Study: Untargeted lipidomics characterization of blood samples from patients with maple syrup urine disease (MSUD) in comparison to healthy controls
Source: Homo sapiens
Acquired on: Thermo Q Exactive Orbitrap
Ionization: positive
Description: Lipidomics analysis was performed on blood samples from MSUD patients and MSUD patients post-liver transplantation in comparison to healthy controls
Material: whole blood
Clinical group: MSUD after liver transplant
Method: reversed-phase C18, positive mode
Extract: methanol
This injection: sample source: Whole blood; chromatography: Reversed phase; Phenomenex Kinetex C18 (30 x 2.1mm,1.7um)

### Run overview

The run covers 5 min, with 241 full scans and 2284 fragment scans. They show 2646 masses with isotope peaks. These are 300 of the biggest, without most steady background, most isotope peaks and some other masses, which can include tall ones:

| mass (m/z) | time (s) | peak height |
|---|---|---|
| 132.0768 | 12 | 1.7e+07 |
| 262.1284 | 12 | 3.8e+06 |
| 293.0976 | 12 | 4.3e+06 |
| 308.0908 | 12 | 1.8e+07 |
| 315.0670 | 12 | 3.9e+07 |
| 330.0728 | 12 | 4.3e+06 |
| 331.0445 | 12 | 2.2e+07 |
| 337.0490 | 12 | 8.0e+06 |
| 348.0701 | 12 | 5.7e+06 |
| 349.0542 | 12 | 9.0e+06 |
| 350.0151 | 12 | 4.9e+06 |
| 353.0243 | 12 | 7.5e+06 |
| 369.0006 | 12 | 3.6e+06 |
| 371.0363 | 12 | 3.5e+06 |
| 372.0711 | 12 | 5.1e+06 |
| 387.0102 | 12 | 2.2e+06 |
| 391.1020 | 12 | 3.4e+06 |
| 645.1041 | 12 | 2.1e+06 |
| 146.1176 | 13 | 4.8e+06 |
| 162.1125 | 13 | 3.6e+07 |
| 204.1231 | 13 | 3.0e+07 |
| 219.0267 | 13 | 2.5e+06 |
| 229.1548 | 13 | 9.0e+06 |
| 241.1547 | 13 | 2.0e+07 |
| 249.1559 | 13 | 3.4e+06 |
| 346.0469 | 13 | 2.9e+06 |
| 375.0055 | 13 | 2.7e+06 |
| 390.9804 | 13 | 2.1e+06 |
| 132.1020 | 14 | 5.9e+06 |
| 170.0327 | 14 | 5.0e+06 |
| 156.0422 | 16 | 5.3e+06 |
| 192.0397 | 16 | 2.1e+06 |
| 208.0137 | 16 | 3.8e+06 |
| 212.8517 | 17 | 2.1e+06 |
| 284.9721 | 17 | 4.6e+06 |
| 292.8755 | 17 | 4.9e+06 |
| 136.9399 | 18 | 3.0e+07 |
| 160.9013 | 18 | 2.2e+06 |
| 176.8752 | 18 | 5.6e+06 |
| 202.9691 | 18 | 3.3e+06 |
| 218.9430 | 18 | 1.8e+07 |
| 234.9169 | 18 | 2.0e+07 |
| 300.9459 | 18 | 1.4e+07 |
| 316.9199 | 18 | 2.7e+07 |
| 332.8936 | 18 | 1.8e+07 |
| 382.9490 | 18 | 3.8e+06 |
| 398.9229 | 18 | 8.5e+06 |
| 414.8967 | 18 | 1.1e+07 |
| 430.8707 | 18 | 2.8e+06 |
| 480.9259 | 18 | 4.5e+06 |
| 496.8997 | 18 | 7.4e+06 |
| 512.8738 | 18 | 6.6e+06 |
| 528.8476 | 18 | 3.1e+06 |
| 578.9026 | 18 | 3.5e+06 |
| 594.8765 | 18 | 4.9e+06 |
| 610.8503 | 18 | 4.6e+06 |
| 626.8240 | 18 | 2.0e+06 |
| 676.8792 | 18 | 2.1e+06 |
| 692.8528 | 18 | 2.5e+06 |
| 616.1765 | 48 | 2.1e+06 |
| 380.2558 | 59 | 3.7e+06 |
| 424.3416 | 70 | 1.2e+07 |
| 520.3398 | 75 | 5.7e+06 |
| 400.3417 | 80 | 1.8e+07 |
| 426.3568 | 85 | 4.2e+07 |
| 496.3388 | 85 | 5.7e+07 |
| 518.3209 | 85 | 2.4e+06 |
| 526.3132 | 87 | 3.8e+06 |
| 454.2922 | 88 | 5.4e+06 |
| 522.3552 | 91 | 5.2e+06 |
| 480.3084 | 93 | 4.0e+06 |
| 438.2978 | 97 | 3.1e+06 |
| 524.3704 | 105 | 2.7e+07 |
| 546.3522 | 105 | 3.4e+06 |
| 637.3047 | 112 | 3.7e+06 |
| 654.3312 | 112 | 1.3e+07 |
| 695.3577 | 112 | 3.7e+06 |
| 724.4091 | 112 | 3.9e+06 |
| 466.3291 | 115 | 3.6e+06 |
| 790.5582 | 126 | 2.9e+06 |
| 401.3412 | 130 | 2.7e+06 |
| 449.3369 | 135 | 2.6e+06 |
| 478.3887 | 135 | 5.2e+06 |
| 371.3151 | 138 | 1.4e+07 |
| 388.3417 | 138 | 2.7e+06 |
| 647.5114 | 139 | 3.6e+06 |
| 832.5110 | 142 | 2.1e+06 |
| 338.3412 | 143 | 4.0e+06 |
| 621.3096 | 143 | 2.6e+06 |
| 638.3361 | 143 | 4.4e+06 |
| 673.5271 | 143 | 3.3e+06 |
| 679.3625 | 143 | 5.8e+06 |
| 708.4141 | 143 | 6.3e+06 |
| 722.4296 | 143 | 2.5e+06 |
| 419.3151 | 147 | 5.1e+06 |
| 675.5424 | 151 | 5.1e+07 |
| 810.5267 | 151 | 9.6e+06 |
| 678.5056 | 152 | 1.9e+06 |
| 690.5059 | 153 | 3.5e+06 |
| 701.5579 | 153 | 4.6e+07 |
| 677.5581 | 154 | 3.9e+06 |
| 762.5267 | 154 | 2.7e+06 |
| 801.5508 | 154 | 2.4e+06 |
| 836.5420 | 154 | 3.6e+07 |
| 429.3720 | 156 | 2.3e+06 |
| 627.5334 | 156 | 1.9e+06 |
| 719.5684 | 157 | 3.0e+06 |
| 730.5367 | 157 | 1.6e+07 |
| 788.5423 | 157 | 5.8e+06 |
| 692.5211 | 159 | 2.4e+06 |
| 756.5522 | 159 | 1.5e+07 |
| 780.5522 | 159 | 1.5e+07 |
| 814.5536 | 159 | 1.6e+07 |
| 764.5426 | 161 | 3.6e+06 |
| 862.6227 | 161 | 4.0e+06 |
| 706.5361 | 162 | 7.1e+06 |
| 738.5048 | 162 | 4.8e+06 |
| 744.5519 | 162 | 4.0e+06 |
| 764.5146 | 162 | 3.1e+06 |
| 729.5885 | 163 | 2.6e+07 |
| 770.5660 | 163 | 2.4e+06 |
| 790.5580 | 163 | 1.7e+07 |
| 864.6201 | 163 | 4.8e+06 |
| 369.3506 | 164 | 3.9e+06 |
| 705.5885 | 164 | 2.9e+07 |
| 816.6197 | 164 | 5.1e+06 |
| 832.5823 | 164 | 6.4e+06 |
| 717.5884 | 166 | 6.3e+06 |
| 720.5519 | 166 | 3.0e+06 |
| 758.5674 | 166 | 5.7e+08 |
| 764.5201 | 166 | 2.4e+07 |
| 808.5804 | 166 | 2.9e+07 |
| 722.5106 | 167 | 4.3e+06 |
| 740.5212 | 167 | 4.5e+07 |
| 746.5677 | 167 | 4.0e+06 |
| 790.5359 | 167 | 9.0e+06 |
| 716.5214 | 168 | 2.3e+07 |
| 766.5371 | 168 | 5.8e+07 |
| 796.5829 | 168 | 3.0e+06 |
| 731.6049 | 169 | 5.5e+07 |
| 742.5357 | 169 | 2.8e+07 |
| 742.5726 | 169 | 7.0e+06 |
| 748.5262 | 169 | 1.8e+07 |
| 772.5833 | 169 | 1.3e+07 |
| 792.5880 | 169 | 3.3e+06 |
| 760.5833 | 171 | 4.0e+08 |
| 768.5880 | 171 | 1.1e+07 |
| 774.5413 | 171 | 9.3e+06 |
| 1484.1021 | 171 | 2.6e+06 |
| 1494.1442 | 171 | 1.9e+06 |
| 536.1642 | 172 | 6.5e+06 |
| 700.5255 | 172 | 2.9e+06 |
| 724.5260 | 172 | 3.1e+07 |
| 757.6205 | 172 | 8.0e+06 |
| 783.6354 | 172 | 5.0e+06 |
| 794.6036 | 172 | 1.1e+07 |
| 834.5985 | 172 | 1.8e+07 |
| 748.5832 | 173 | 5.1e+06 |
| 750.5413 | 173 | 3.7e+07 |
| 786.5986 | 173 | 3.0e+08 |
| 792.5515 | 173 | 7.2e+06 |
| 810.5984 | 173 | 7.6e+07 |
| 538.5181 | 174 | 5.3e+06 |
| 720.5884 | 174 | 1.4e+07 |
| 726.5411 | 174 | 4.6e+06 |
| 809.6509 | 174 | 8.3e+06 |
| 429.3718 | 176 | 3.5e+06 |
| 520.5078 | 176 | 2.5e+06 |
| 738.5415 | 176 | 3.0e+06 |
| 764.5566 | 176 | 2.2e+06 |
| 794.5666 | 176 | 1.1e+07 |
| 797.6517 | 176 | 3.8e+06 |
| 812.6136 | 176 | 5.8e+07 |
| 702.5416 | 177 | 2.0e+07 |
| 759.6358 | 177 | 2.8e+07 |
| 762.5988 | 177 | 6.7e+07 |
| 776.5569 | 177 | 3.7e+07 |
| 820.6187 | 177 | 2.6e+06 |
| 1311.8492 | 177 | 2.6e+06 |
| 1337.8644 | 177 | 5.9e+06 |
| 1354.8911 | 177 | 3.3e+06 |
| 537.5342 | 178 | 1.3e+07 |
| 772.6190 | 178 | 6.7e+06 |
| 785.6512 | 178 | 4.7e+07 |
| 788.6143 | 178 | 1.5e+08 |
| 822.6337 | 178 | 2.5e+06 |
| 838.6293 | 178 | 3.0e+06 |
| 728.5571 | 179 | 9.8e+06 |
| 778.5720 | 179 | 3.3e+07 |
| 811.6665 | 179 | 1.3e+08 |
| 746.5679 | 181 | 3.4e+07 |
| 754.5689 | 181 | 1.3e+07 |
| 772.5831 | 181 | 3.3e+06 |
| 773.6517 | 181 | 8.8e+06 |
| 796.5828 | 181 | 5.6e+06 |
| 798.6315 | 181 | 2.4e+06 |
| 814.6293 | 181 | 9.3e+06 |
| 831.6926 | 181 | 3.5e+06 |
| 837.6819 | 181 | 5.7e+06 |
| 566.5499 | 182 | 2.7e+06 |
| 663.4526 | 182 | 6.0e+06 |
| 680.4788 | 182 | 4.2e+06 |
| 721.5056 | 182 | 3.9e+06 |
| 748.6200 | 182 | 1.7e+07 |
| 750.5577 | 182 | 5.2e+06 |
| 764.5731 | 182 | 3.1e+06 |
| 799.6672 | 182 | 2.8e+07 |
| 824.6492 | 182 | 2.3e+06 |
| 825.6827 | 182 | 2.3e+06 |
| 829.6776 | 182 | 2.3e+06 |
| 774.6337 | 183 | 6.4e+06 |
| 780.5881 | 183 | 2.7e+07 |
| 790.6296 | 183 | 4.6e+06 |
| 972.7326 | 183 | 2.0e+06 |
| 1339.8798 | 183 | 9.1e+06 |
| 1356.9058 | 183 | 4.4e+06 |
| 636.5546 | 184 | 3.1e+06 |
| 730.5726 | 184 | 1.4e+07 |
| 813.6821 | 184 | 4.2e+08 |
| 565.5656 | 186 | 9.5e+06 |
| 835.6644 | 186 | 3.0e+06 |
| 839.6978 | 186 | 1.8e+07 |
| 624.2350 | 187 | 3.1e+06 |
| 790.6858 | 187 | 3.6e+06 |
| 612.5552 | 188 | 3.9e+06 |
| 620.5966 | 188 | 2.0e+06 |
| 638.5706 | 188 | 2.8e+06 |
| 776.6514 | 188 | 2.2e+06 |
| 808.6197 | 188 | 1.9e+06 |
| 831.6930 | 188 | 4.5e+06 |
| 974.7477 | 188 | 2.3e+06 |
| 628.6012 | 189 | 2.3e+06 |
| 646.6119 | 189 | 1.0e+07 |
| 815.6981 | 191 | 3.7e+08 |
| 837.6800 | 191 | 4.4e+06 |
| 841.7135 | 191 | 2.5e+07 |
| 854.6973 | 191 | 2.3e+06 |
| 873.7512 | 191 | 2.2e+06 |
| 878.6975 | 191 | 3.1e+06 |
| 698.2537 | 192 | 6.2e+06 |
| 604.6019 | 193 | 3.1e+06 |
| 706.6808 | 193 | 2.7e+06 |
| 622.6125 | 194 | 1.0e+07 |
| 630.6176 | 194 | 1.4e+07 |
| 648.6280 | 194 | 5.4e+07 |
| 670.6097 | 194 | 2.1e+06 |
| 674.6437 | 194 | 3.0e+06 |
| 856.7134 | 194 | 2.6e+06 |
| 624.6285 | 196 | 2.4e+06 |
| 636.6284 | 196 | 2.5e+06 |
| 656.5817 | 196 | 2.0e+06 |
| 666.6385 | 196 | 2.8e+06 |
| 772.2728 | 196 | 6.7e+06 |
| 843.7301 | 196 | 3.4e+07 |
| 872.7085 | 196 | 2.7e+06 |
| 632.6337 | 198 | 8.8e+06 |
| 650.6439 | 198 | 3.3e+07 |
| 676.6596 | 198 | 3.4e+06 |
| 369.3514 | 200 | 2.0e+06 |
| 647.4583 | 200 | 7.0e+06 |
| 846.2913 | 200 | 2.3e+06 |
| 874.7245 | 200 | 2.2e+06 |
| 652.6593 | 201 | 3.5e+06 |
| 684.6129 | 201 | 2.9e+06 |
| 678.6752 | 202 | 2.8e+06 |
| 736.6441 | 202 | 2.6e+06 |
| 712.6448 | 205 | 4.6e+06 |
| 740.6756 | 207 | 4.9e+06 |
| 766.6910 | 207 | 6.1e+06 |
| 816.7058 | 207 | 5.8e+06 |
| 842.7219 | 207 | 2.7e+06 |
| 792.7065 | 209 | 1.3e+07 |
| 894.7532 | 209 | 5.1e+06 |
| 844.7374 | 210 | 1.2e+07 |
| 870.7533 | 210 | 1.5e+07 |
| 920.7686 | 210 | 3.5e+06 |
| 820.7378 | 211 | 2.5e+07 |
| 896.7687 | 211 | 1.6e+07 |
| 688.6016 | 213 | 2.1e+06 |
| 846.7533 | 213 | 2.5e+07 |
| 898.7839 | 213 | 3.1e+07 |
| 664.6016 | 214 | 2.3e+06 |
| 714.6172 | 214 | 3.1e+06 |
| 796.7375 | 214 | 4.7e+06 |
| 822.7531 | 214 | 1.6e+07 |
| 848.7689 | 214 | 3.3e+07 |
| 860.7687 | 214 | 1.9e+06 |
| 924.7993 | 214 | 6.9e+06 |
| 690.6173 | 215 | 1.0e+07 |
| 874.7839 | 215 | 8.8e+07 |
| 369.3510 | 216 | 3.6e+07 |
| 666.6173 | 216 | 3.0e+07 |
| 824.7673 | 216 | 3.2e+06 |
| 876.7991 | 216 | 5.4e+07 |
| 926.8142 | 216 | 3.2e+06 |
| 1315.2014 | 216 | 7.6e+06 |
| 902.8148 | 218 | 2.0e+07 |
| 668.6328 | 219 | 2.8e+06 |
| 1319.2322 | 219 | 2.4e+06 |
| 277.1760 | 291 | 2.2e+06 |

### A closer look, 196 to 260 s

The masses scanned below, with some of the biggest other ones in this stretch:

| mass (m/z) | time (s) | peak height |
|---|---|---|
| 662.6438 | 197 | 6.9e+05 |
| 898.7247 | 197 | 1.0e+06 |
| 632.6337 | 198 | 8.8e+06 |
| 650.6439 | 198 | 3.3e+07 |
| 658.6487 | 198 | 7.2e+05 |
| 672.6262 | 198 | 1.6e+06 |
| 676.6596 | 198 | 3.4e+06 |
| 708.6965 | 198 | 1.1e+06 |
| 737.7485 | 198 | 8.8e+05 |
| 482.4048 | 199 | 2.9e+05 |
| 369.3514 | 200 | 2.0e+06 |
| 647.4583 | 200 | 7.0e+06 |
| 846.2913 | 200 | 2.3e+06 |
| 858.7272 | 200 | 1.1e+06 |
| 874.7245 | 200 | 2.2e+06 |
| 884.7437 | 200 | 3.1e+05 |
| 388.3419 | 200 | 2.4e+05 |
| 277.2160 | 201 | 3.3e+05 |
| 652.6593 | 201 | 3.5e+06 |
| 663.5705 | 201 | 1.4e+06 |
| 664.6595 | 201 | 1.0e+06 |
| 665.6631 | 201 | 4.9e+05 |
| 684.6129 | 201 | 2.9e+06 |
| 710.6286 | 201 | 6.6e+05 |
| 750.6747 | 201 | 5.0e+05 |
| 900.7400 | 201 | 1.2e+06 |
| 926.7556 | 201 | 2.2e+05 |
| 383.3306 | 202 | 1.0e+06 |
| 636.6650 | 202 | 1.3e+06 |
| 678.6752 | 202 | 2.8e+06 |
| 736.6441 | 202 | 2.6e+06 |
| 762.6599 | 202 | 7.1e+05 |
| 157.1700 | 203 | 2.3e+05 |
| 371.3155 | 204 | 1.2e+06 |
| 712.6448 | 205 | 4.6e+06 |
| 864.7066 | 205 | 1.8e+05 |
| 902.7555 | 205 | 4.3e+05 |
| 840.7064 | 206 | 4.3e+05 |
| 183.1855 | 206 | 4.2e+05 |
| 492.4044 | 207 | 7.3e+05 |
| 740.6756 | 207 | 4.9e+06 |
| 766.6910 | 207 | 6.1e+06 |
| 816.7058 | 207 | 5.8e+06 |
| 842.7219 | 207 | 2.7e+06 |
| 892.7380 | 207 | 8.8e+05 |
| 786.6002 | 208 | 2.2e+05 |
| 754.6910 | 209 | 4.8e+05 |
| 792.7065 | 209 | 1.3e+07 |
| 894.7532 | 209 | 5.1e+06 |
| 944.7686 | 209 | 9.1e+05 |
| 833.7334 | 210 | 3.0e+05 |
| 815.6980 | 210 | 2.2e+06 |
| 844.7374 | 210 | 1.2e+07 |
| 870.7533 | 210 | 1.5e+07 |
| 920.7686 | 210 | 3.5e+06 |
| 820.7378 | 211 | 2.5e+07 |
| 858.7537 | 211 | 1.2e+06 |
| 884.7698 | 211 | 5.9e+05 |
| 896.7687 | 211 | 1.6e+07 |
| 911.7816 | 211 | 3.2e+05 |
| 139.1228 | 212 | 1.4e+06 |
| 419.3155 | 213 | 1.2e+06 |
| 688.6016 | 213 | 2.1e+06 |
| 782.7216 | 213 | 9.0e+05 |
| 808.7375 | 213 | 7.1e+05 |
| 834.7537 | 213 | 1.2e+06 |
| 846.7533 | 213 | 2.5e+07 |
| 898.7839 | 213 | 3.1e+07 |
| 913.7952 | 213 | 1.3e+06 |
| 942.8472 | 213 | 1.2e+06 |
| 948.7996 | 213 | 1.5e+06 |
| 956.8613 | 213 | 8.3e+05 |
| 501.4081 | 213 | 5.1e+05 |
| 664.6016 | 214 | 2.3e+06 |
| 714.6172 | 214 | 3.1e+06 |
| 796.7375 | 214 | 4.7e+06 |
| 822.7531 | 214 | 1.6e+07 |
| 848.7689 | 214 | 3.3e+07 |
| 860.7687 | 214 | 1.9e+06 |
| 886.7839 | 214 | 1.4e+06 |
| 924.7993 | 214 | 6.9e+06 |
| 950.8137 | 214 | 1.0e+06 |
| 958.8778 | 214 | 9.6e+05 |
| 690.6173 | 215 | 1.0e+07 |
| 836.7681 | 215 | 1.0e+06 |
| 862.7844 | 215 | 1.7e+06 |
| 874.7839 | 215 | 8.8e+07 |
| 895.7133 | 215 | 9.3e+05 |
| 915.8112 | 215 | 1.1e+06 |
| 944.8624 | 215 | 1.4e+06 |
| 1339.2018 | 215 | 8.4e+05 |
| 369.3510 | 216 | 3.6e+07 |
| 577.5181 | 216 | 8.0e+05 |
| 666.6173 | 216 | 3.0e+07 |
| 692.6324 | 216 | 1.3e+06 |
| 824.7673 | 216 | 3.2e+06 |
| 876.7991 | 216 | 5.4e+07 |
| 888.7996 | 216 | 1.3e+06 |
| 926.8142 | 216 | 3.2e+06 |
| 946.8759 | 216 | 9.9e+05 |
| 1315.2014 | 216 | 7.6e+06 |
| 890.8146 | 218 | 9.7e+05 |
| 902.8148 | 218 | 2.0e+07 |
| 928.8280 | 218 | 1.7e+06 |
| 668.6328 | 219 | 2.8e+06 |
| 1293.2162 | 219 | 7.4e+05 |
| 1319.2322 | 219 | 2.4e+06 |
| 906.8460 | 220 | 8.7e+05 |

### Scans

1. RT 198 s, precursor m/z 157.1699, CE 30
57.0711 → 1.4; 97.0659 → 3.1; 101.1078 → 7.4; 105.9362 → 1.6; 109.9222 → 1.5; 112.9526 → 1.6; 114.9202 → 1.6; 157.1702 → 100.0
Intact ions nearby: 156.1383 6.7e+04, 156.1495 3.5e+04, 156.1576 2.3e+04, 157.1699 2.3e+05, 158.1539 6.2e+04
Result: Ion formula C9H21N2+; adduct and structure open.

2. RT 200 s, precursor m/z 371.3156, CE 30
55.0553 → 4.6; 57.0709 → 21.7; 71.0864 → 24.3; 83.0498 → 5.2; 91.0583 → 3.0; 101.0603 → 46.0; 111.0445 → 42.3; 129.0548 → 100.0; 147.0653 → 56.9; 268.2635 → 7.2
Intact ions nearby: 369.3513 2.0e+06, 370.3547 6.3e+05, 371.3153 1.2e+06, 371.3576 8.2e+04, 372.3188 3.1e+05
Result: Level 2: Di(2-ethylhexyl) adipate | C22H42O4 | [M+H]+ | O=C(CCCCC(=O)OCC(CC)CCCC)OCC(CC)CCCC.
Fragment ions:
m/z 147.0653 C6H11O4+
m/z 129.0548 C6H9O3+
m/z 111.0445 C6H7O2+
m/z 101.0603 C5H9O2+
m/z 83.0498 C5H7O+
m/z 71.0864 C5H11+
m/z 57.0709 C4H9+ (piece *CCCC)
m/z 55.0553 C4H7+

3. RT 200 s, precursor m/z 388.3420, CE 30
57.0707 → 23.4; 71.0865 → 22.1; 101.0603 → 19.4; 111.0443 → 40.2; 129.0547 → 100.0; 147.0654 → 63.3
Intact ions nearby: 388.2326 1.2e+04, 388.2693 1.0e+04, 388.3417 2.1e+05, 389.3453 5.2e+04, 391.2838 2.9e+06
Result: Ion formula C22H46NO4+; adduct and structure open.
Fragment ions:
m/z 147.0654 C6H11O4+
m/z 129.0547 C6H9O3+
m/z 111.0443 C6H7O2+
m/z 101.0603 C5H9O2+
m/z 71.0865 C5H11+
m/z 57.0707 C4H9+

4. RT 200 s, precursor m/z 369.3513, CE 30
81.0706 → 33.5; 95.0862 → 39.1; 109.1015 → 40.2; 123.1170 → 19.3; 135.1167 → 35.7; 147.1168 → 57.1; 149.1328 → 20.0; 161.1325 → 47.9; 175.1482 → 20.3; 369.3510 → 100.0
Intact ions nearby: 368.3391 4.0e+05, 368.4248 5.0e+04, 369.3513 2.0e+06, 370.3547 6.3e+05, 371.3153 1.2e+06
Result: Ion formula C27H45+; adduct and structure open.
Fragment ions:
m/z 369.3510 C27H45+ (precursor)
m/z 175.1482 C13H19+
m/z 161.1325 C12H17+
m/z 149.1328 C11H17+
m/z 147.1168 C11H15+
m/z 135.1167 C10H15+
m/z 123.1170 C9H15+
m/z 109.1015 C8H13+
m/z 95.0862 C7H11+
m/z 81.0706 C6H9+

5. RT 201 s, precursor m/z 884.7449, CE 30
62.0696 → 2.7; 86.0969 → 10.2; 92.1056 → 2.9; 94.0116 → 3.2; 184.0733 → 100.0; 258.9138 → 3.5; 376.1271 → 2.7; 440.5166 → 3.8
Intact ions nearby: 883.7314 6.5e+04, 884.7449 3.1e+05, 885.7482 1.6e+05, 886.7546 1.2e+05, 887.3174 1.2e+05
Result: ether phosphatidylcholine; PC O-44:2; C52H102NO7P; [M+H]+.
Fragment ions:
m/z 184.0733 C5H15NO4P+
m/z 86.0969 C5H12N+

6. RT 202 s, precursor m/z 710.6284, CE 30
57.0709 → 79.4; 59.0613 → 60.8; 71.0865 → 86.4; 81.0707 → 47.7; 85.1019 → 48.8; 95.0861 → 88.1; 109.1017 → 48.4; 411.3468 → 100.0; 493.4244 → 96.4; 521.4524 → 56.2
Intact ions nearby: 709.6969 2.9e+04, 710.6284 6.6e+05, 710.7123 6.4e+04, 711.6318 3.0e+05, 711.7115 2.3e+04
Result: Likely formula C43H80O6 ([M+NH4]+, ion C43H84NO6+). Class: Glycerolipids.
Fragment ions:
m/z 411.3468 C25H47O4+
m/z 109.1017 C8H13+
m/z 95.0861 C7H11+
m/z 85.1019 C6H13+
m/z 81.0707 C6H9+
m/z 71.0865 C5H11+
m/z 57.0709 C4H9+

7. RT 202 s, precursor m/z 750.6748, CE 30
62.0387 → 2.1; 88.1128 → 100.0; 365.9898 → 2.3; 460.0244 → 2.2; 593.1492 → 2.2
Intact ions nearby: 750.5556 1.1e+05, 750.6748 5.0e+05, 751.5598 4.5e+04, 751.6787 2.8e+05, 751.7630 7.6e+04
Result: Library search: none. Candidate ion formulas, none certain: C50H88NO3+, score 0.65; C43H93NO6P+, score 0.25.

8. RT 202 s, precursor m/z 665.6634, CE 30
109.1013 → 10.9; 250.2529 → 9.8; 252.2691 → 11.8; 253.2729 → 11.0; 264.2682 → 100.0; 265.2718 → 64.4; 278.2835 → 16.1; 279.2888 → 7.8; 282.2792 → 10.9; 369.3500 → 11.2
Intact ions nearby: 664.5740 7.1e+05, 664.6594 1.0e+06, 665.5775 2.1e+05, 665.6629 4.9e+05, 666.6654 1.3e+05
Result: Ion formula C43H86NO3+; adduct and structure open. What was isolated is the M+1 isotope of that ion.

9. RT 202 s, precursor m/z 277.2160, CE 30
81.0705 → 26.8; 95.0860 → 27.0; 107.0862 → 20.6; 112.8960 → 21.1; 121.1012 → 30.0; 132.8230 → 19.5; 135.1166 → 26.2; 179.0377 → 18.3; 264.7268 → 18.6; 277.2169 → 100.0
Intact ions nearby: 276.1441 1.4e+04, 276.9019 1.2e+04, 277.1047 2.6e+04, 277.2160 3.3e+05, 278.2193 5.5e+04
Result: Ion formula C18H29O2+; adduct and structure open. Possibly formed in the source.
Fragment ions:
m/z 277.2169 C18H29O2+ (precursor)
m/z 135.1166 C10H15+
m/z 121.1012 C9H13+
m/z 107.0862 C8H11+
m/z 95.0860 C7H11+
m/z 81.0705 C6H9+

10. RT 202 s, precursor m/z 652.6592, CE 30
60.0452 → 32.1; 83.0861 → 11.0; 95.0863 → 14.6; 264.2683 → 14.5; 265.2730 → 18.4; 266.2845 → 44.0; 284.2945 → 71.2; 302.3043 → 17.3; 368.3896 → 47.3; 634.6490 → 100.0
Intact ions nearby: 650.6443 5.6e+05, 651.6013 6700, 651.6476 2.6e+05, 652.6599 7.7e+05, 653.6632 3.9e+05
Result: Best ion formula, uncertain: C42H86NO3+. The call may need more than this one scan.

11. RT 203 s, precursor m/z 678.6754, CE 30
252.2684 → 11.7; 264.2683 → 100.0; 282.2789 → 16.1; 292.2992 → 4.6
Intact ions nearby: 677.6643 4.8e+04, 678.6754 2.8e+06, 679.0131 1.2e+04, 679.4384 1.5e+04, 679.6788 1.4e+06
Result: Fragments are those of a ceramide. Mass fits Cer 18:1;O2/26:0, C44H87NO3, as [M+H]+.

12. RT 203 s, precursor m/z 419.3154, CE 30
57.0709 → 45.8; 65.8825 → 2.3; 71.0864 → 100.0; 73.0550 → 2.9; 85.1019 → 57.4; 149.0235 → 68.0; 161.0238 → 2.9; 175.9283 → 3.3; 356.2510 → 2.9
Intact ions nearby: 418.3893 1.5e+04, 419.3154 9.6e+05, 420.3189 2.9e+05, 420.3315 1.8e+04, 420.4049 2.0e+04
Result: C26H43O4+ fits the precursor's mass; [M+H]+ of C26H42O4. Structure not assigned.
Fragment ions:
m/z 149.0235 C8H5O3+
m/z 85.1019 C6H13+
m/z 71.0864 C5H11+
m/z 57.0709 C4H9+

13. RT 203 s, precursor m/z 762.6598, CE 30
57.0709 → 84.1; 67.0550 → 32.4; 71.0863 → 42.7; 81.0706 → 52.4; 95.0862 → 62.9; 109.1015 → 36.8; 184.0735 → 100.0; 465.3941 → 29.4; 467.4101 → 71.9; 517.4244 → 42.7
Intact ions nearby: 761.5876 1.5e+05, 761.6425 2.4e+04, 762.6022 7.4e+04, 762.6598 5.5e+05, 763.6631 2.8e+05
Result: Precursor ion composition C47H88NO6+; no structure assigned.
Fragment ions:
m/z 467.4101 C29H55O4+
m/z 465.3941 C29H53O4+
m/z 109.1015 C8H13+
m/z 95.0862 C7H11+
m/z 81.0706 C6H9+
m/z 71.0863 C5H11+
m/z 67.0550 C5H7+
m/z 57.0709 C4H9+

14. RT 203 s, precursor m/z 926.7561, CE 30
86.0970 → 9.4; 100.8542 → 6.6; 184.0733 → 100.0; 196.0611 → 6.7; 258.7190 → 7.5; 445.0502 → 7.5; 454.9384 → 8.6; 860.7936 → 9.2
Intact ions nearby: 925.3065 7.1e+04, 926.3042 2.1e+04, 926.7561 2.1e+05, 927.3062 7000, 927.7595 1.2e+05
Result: Level 3: PC 46:2 | C54H104NO8P | [M+H]+.
Fragment ions:
m/z 196.0611 C9H10NO4+
m/z 184.0733 C5H15NO4P+
m/z 86.0970 C5H12N+

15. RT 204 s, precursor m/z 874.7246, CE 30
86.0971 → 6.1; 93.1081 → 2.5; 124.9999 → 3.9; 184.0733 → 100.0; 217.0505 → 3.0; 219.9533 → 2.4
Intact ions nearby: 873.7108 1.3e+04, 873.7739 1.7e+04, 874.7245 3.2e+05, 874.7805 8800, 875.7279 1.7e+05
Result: Fragments are those of a phosphatidylcholine. Mass fits PC 42:0, C50H100NO8P, as [M+H]+.
Fragment ions:
m/z 184.0733 C5H15NO4P+
m/z 86.0971 C5H12N+

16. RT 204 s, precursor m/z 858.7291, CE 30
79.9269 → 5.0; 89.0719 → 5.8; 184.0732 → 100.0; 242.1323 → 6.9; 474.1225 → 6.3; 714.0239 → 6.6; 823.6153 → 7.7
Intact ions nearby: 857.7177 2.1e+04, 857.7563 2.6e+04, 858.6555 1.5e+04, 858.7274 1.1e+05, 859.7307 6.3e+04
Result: Lipid: PC O-42:1 (C50H100NO7P, [M+H]+).
Fragment ions:
m/z 184.0732 C5H15NO4P+

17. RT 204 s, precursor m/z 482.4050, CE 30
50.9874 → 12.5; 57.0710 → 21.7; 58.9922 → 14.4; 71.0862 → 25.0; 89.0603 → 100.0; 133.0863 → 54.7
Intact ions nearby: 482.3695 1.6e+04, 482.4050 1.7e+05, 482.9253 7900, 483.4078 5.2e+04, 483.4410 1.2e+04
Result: Likely formula C25H52O7 ([M+NH4]+, ion C25H56NO7+).
Fragment ions:
m/z 71.0862 C5H11+
m/z 57.0710 C4H9+

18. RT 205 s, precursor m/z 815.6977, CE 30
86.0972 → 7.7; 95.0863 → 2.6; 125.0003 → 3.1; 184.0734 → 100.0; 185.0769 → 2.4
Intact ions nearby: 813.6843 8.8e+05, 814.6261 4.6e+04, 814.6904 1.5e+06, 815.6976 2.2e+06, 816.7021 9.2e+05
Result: [M+H]+ of SM 42:1;O2, C47H95N2O6P (rule-based lipid annotation).
Fragment ions:
m/z 184.0734 C5H15NO4P+
m/z 86.0972 C5H12N+

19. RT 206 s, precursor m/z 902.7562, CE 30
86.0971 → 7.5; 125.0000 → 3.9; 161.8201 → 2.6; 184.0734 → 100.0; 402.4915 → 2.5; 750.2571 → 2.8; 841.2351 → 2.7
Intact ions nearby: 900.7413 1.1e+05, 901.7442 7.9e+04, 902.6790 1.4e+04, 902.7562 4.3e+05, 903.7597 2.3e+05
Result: PC 44:0, C52H104NO8P, [M+H]+; phosphatidylcholine by its class-specific fragments.
Fragment ions:
m/z 184.0734 C5H15NO4P+
m/z 86.0971 C5H12N+

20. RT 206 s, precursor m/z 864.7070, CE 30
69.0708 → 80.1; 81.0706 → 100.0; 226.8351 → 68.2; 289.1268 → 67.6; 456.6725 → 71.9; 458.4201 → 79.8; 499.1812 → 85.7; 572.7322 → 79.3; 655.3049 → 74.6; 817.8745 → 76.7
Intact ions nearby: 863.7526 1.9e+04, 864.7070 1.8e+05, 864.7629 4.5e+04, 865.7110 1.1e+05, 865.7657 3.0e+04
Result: Best ion formula, uncertain: C55H94NO6+. Much of the strong signal is not assigned to this ion.

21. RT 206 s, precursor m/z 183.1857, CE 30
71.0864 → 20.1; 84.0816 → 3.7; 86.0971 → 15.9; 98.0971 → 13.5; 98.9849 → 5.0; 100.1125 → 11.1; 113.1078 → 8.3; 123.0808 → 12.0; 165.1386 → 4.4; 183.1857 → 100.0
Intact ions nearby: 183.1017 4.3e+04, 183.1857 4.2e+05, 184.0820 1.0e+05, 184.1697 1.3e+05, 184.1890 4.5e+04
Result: Ion formula C11H23N2+; adduct and structure open.
Fragment ions:
m/z 183.1857 C11H23N2+ (precursor)
m/z 113.1078 C6H13N2+ (loss of C5H10)
m/z 100.1125 C6H14N+ (loss of C5H9N)
m/z 98.0971 C6H12N+ (loss of C5H11N)
m/z 86.0971 C5H12N+ (loss of C6H11N)
m/z 84.0816 C5H10N+ (loss of C6H13N)
m/z 71.0864 C5H11+
Possible structures for C11H22N2 [M+H]+ (probability):
N,N'-dipentylmethanediimine, CCCCCN=C=NCCCCC (0.10)
something else (0.90)

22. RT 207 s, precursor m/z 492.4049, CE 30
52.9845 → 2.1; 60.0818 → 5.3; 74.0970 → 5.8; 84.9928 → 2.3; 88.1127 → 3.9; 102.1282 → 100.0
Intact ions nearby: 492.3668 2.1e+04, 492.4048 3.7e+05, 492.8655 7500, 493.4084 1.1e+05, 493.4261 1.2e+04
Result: Best ion formula, uncertain: C30H54NO4+.
Fragment ions:
m/z 102.1282 C6H16N+
m/z 74.0970 C4H12N+
m/z 60.0818 C3H10N+

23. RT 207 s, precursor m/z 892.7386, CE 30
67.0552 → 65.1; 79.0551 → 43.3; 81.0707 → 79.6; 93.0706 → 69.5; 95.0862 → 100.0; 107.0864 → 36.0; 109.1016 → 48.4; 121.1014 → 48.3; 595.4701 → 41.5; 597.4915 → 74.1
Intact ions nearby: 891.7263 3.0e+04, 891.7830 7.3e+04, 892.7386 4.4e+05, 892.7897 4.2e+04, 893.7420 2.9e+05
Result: Lipid: TG 54:8 (C57H94O6, [M+NH4]+).
Fragment ions:
m/z 597.4915 C39H65O4+
m/z 121.1014 C9H13+
m/z 109.1016 C8H13+
m/z 107.0864 C8H11+
m/z 95.0862 C7H11+
m/z 93.0706 C7H9+
m/z 81.0707 C6H9+
m/z 79.0551 C6H7+
m/z 67.0552 C5H7+

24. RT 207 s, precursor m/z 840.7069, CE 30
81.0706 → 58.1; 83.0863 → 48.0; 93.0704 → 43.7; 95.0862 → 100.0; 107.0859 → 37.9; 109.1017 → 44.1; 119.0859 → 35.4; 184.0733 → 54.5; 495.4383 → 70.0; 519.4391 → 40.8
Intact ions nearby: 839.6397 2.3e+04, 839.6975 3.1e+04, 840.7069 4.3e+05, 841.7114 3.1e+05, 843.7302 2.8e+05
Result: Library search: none. No confident formula.

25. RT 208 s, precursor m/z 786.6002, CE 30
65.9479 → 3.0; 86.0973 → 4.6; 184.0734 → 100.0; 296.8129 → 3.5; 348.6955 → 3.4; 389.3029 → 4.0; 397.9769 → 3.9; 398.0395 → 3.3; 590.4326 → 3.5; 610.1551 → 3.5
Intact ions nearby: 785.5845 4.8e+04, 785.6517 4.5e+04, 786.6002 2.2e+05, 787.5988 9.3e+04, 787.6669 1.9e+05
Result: phosphatidylcholine; PC 36:2; C44H84NO8P; [M+H]+.
Fragment ions:
m/z 184.0734 C5H15NO4P+
m/z 86.0973 C5H12N+

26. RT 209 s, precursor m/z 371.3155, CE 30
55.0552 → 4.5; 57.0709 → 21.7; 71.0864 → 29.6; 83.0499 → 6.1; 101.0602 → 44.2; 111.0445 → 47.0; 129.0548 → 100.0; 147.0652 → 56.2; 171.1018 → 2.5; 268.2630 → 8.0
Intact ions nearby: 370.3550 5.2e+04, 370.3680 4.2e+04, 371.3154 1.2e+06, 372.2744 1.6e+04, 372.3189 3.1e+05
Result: Level 2: Di(2-ethylhexyl) adipate | C22H42O4 | [M+H]+ | CCCCC(CC)COC(=O)CCCCC(=O)OCC(CC)CCCC.
Fragment ions:
m/z 147.0652 C6H11O4+
m/z 129.0548 C6H9O3+
m/z 111.0445 C6H7O2+
m/z 101.0602 C5H9O2+
m/z 83.0499 C5H7O+
m/z 71.0864 C5H11+
m/z 57.0709 C4H9+ (piece *CCCC)
m/z 55.0552 C4H7+

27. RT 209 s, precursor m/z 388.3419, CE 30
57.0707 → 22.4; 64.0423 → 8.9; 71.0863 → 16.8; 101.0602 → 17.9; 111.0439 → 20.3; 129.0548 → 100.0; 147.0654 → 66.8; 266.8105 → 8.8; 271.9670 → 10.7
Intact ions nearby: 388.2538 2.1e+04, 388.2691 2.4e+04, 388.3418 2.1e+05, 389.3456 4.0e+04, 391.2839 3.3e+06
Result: Ion formula C22H46NO4+; adduct and structure open.
Fragment ions:
m/z 147.0654 C6H11O4+
m/z 129.0548 C6H9O3+
m/z 111.0439 C6H7O2+
m/z 101.0602 C5H9O2+
m/z 71.0863 C5H11+
m/z 57.0707 C4H9+

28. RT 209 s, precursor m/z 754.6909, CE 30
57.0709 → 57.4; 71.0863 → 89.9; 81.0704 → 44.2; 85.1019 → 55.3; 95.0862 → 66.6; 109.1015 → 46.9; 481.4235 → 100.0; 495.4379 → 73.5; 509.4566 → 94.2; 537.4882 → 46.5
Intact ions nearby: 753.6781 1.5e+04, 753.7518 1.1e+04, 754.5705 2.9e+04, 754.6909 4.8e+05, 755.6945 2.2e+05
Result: Ion formula C46H92NO6+; adduct and structure open.
Fragment ions:
m/z 537.4882 C34H65O4+
m/z 509.4566 C32H61O4+
m/z 109.1015 C8H13+
m/z 95.0862 C7H11+
m/z 85.1019 C6H13+
m/z 81.0704 C6H9+
m/z 71.0863 C5H11+
m/z 57.0709 C4H9+

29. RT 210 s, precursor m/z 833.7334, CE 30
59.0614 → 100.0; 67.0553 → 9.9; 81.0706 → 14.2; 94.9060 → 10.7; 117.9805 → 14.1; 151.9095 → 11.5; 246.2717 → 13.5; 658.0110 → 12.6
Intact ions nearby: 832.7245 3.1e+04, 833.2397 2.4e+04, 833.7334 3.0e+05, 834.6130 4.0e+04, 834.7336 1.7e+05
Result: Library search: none. No confident formula.

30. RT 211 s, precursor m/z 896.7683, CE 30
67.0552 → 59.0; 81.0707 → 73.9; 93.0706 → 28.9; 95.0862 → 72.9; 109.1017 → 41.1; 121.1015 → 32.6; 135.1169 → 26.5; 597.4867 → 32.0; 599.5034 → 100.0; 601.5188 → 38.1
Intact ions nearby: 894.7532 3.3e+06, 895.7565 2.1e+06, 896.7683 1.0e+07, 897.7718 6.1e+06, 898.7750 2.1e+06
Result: [M+NH4]+ of TG 54:6, C57H98O6 (rule-based lipid annotation).
Fragment ions:
m/z 601.5188 C39H69O4+
m/z 599.5034 C39H67O4+
m/z 135.1169 C10H15+
m/z 121.1015 C9H13+
m/z 109.1017 C8H13+
m/z 95.0862 C7H11+
m/z 93.0706 C7H9+
m/z 81.0707 C6H9+
m/z 67.0552 C5H7+

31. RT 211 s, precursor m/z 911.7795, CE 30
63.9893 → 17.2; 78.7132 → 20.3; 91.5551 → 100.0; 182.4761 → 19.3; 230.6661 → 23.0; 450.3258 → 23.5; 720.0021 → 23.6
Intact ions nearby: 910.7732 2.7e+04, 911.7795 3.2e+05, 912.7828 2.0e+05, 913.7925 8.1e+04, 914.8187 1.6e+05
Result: Best ion formula, uncertain: C57H103N2O6+. Another ion of the same compound would help confirm this. Much of the strong signal is not assigned to this ion.

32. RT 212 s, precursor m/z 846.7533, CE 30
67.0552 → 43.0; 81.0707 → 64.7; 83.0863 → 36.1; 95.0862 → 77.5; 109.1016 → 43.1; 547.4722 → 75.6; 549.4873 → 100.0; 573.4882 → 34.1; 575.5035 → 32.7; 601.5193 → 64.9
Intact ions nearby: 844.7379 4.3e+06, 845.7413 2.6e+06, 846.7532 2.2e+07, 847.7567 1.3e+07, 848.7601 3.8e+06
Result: [M+NH4]+ of TG 50:3, C53H96O6 (rule-based lipid annotation).
Fragment ions:
m/z 601.5193 C39H69O4+
m/z 575.5035 C37H67O4+
m/z 573.4882 C37H65O4+
m/z 547.4722 C35H63O4+
m/z 109.1016 C8H13+
m/z 95.0862 C7H11+
m/z 83.0863 C6H11+
m/z 81.0707 C6H9+
m/z 67.0552 C5H7+

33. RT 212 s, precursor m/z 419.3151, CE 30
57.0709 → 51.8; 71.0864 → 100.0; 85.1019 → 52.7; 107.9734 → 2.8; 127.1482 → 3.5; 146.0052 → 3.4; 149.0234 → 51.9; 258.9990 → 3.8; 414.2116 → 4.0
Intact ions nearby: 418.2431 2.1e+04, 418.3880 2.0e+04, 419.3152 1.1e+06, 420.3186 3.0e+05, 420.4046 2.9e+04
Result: Level 4: C26H43O4+.
Fragment ions:
m/z 149.0234 C8H5O3+
m/z 85.1019 C6H13+
m/z 71.0864 C5H11+
m/z 57.0709 C4H9+

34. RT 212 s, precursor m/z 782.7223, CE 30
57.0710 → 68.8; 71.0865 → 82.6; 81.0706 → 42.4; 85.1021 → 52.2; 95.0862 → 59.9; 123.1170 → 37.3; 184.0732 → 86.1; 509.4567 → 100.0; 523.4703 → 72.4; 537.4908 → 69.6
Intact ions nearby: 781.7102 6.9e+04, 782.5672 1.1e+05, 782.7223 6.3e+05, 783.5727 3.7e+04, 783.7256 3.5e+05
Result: [M+NH4]+ of TG 45:0, C48H92O6 (rule-based lipid annotation).
Fragment ions:
m/z 537.4908 C34H65O4+
m/z 509.4567 C32H61O4+
m/z 123.1170 C9H15+
m/z 95.0862 C7H11+
m/z 85.1021 C6H13+
m/z 81.0706 C6H9+
m/z 71.0865 C5H11+
m/z 57.0710 C4H9+

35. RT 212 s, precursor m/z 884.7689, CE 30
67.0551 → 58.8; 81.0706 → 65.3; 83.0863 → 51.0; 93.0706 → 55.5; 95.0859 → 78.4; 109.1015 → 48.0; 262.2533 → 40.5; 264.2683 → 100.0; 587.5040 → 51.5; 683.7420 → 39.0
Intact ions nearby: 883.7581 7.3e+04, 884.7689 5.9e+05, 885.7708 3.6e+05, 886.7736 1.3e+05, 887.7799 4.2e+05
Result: Ion formula C56H102NO6+; adduct and structure open.
Fragment ions:
m/z 587.5040 C38H67O4+
m/z 262.2533 C18H32N+
m/z 109.1015 C8H13+
m/z 95.0859 C7H11+
m/z 93.0706 C7H9+
m/z 83.0863 C6H11+
m/z 81.0706 C6H9+
m/z 67.0551 C5H7+

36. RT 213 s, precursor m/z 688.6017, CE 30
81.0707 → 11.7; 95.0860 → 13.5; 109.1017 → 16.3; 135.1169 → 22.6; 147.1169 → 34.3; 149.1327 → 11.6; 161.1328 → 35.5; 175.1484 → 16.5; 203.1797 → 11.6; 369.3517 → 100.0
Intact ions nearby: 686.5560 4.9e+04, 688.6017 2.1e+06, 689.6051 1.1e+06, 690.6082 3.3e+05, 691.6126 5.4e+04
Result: Level 3: CE 20:5 | C47H74O2 | [M+NH4]+.
Fragment ions:
m/z 369.3517 C27H45+
m/z 203.1797 C15H23+
m/z 175.1484 C13H19+
m/z 161.1328 C12H17+
m/z 149.1327 C11H17+
m/z 147.1169 C11H15+
m/z 135.1169 C10H15+
m/z 109.1017 C8H13+
m/z 95.0860 C7H11+
m/z 81.0707 C6H9+

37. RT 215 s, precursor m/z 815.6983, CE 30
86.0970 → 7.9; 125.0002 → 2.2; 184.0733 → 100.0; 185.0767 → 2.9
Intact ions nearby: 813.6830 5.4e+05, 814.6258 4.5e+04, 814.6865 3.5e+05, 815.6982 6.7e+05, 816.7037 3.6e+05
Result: [M+H]+ of SM 42:1;O2, C47H95N2O6P (rule-based lipid annotation). Sum composition; the individual chains are not resolved.
Fragment ions:
m/z 184.0733 C5H15NO4P+
m/z 86.0970 C5H12N+

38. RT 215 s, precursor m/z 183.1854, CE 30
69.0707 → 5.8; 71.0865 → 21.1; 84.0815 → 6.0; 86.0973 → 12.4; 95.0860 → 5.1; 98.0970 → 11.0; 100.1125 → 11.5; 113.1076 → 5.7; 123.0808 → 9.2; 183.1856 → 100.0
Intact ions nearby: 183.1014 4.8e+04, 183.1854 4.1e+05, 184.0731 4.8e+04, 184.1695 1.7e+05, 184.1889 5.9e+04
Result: Ion formula C11H23N2+; adduct and structure open.
Fragment ions:
m/z 183.1856 C11H23N2+ (precursor)
m/z 113.1076 C6H13N2+ (loss of C5H10)
m/z 100.1125 C6H14N+ (loss of C5H9N)
m/z 98.0970 C6H12N+ (loss of C5H11N)
m/z 95.0860 C7H11+ (loss of C4H12N2)
m/z 86.0973 C5H12N+ (loss of C6H11N)
m/z 84.0815 C5H10N+ (loss of C6H13N)
m/z 71.0865 C5H11+
m/z 69.0707 C5H9+
Possible structures for C11H22N2 [M+H]+ (probability):
N,N'-dipentylmethanediimine, CCCCCN=C=NCCCCC (0.10)
something else (0.90)

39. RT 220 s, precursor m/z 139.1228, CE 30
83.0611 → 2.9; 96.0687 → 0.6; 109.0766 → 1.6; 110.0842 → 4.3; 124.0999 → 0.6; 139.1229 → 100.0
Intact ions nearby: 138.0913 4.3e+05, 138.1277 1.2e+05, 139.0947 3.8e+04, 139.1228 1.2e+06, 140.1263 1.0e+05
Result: Likely formula C8H14N2 ([M+H]+, ion C8H15N2+).
Fragment ions:
m/z 139.1229 C8H15N2+ (precursor)
m/z 109.0766 C6H9N2+ (loss of C2H6)
m/z 83.0611 C4H7N2+ (loss of C4H8)

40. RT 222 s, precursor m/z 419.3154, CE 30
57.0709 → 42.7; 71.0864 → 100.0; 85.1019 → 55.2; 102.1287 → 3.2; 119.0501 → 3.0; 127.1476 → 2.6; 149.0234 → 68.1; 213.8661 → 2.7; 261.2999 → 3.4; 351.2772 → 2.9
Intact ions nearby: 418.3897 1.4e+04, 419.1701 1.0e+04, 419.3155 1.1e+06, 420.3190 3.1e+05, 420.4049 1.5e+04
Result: Formula only (level 4): ion C26H43O4+; adduct uncertain.
Fragment ions:
m/z 149.0234 C8H5O3+
m/z 85.1019 C6H13+
m/z 71.0864 C5H11+
m/z 57.0709 C4H9+

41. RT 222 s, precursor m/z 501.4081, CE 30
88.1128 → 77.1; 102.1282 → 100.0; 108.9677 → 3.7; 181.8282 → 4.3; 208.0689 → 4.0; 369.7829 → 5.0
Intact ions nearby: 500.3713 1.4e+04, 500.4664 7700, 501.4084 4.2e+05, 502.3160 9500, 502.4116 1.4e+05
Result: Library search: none. No confident formula.

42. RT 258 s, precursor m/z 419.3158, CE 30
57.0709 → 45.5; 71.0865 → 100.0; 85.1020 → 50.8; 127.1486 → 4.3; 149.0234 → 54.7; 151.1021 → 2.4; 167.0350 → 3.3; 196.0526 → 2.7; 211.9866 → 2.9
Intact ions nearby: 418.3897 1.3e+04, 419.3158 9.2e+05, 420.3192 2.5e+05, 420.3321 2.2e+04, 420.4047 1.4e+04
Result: Formula C26H42O4 ([M+H]+), rings plus double bonds: 6. No structure assigned.
Fragment ions:
m/z 149.0234 C8H5O3+
m/z 127.1486 C9H19+
m/z 85.1020 C6H13+
m/z 71.0865 C5H11+
m/z 57.0709 C4H9+

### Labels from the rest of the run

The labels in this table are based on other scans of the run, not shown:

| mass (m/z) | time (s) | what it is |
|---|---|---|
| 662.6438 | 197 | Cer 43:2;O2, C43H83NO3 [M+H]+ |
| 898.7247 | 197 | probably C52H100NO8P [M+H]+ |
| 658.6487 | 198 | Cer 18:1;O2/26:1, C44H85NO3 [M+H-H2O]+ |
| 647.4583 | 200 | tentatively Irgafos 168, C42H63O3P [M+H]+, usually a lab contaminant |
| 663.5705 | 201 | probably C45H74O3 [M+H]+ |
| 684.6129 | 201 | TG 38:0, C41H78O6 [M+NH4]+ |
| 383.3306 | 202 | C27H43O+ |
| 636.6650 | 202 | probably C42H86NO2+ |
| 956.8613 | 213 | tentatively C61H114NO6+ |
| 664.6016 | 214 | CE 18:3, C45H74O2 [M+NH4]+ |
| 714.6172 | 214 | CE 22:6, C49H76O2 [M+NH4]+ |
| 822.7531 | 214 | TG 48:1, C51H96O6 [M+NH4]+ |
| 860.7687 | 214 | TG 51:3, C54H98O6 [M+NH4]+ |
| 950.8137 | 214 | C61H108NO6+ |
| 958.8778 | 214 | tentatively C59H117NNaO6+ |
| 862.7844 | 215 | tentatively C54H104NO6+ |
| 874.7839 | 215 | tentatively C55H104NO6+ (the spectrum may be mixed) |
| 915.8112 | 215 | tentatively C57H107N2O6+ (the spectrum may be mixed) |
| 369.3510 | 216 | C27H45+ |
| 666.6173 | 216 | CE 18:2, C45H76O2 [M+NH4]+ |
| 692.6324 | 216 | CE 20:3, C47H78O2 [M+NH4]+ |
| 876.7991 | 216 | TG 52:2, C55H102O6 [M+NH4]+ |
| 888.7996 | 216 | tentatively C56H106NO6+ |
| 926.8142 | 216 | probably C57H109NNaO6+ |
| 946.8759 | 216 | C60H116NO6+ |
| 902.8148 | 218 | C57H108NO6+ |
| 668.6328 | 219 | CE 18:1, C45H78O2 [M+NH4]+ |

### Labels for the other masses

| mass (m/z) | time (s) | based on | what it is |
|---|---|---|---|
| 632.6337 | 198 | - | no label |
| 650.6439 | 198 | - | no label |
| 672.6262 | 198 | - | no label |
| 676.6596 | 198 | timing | probably [M+H]+ of the molecule that gives 658.6487 (Cer 18:1;O2/26:1) |
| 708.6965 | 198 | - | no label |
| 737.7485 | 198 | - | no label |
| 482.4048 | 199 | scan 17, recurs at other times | probably C25H52O7 [M+NH4]+ (perhaps background, or a peak's tail) |
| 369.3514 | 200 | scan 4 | C27H45+ |
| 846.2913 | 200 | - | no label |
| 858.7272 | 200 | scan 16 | PC O-42:1, C50H100NO7P [M+H]+ |
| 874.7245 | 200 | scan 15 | PC 42:0, C50H100NO8P [M+H]+ |
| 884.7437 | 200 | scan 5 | PC O-44:2, C52H102NO7P [M+H]+ |
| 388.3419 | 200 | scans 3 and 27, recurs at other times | C22H46NO4+ (perhaps background, or a peak's tail) |
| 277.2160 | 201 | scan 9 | C18H29O2+ |
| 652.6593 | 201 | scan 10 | tentatively C42H86NO3+ |
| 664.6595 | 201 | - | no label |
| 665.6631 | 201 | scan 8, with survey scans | probably an isotope peak of 664.6595 |
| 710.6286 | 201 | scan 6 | probably C43H80O6 [M+NH4]+ |
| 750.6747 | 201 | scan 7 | no label |
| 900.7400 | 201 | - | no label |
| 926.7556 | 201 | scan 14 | PC 46:2, C54H104NO8P [M+H]+ |
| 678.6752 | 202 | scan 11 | Cer 18:1;O2/26:0, C44H87NO3 [M+H]+ |
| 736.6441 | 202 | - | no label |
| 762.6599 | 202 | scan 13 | C47H88NO6+ |
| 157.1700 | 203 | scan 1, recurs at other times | probably C9H21N2+ (perhaps background, or a peak's tail) |
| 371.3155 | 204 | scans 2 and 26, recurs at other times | putatively Di(2-ethylhexyl) adipate, C22H42O4 [M+H]+, usually a lab contaminant (perhaps background, or a peak's tail) |
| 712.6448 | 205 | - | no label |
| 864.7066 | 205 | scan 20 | tentatively C55H94NO6+ (the spectrum may be mixed) |
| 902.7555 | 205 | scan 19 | PC 44:0, C52H104NO8P [M+H]+ |
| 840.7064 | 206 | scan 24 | no label |
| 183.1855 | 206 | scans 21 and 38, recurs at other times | C11H23N2+ (perhaps background, or a peak's tail) |
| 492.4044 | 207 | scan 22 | tentatively C30H54NO4+ |
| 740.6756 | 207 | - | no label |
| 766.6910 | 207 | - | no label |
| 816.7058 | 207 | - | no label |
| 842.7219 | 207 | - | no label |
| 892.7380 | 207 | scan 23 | TG 54:8, C57H94O6 [M+NH4]+ |
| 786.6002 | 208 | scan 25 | PC 36:2, C44H84NO8P [M+H]+ |
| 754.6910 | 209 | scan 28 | C46H92NO6+ |
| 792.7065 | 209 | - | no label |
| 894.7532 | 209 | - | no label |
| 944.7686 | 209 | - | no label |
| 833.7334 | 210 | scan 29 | no label |
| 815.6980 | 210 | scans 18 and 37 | SM 42:1;O2, C47H95N2O6P [M+H]+ |
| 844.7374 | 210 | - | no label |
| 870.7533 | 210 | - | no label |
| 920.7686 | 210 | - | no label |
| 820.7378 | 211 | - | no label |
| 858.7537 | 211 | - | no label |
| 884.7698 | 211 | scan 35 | C56H102NO6+ |
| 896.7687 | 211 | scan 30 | TG 54:6, C57H98O6 [M+NH4]+ |
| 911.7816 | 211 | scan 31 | tentatively C57H103N2O6+ (the spectrum may be mixed) |
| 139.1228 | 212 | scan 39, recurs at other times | probably C8H14N2 [M+H]+ (perhaps background, or a peak's tail) |
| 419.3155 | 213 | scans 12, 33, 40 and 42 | probably C26H42O4 [M+H]+ |
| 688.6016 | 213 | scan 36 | CE 20:5, C47H74O2 [M+NH4]+ |
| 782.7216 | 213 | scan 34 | TG 45:0, C48H92O6 [M+NH4]+ |
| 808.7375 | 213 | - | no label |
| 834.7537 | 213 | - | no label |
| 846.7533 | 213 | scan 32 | TG 50:3, C53H96O6 [M+NH4]+ |
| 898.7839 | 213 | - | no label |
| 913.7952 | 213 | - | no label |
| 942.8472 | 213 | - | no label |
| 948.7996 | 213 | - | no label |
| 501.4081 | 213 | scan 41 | no label |
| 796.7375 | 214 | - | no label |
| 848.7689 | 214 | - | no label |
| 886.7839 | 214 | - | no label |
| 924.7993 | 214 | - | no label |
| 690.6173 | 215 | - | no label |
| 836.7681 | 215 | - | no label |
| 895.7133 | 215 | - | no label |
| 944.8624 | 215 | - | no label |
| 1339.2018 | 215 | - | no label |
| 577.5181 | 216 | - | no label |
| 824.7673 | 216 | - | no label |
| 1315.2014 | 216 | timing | probably [2M+NH4]+ of the molecule that gives 666.6173 (CE 18:2) |
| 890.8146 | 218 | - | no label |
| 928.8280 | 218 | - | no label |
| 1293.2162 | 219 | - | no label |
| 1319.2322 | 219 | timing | probably [2M+NH4]+ of the molecule that gives 668.6328 (CE 18:1) |
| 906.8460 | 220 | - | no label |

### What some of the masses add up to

- At 198 s, 2 masses probably come from one molecule, Cer 18:1;O2/26:1 (C44H85NO3): 658.6487 [M+H-H2O]+ and 676.6596 [M+H]+.
- At 216 s, 2 masses probably come from one molecule, CE 18:2 (C45H76O2): 666.6173 [M+NH4]+ and 1315.2014 [2M+NH4]+.
- At 219 s, 2 masses probably come from one molecule, CE 18:1 (C45H78O2): 668.6328 [M+NH4]+ and 1319.2322 [2M+NH4]+.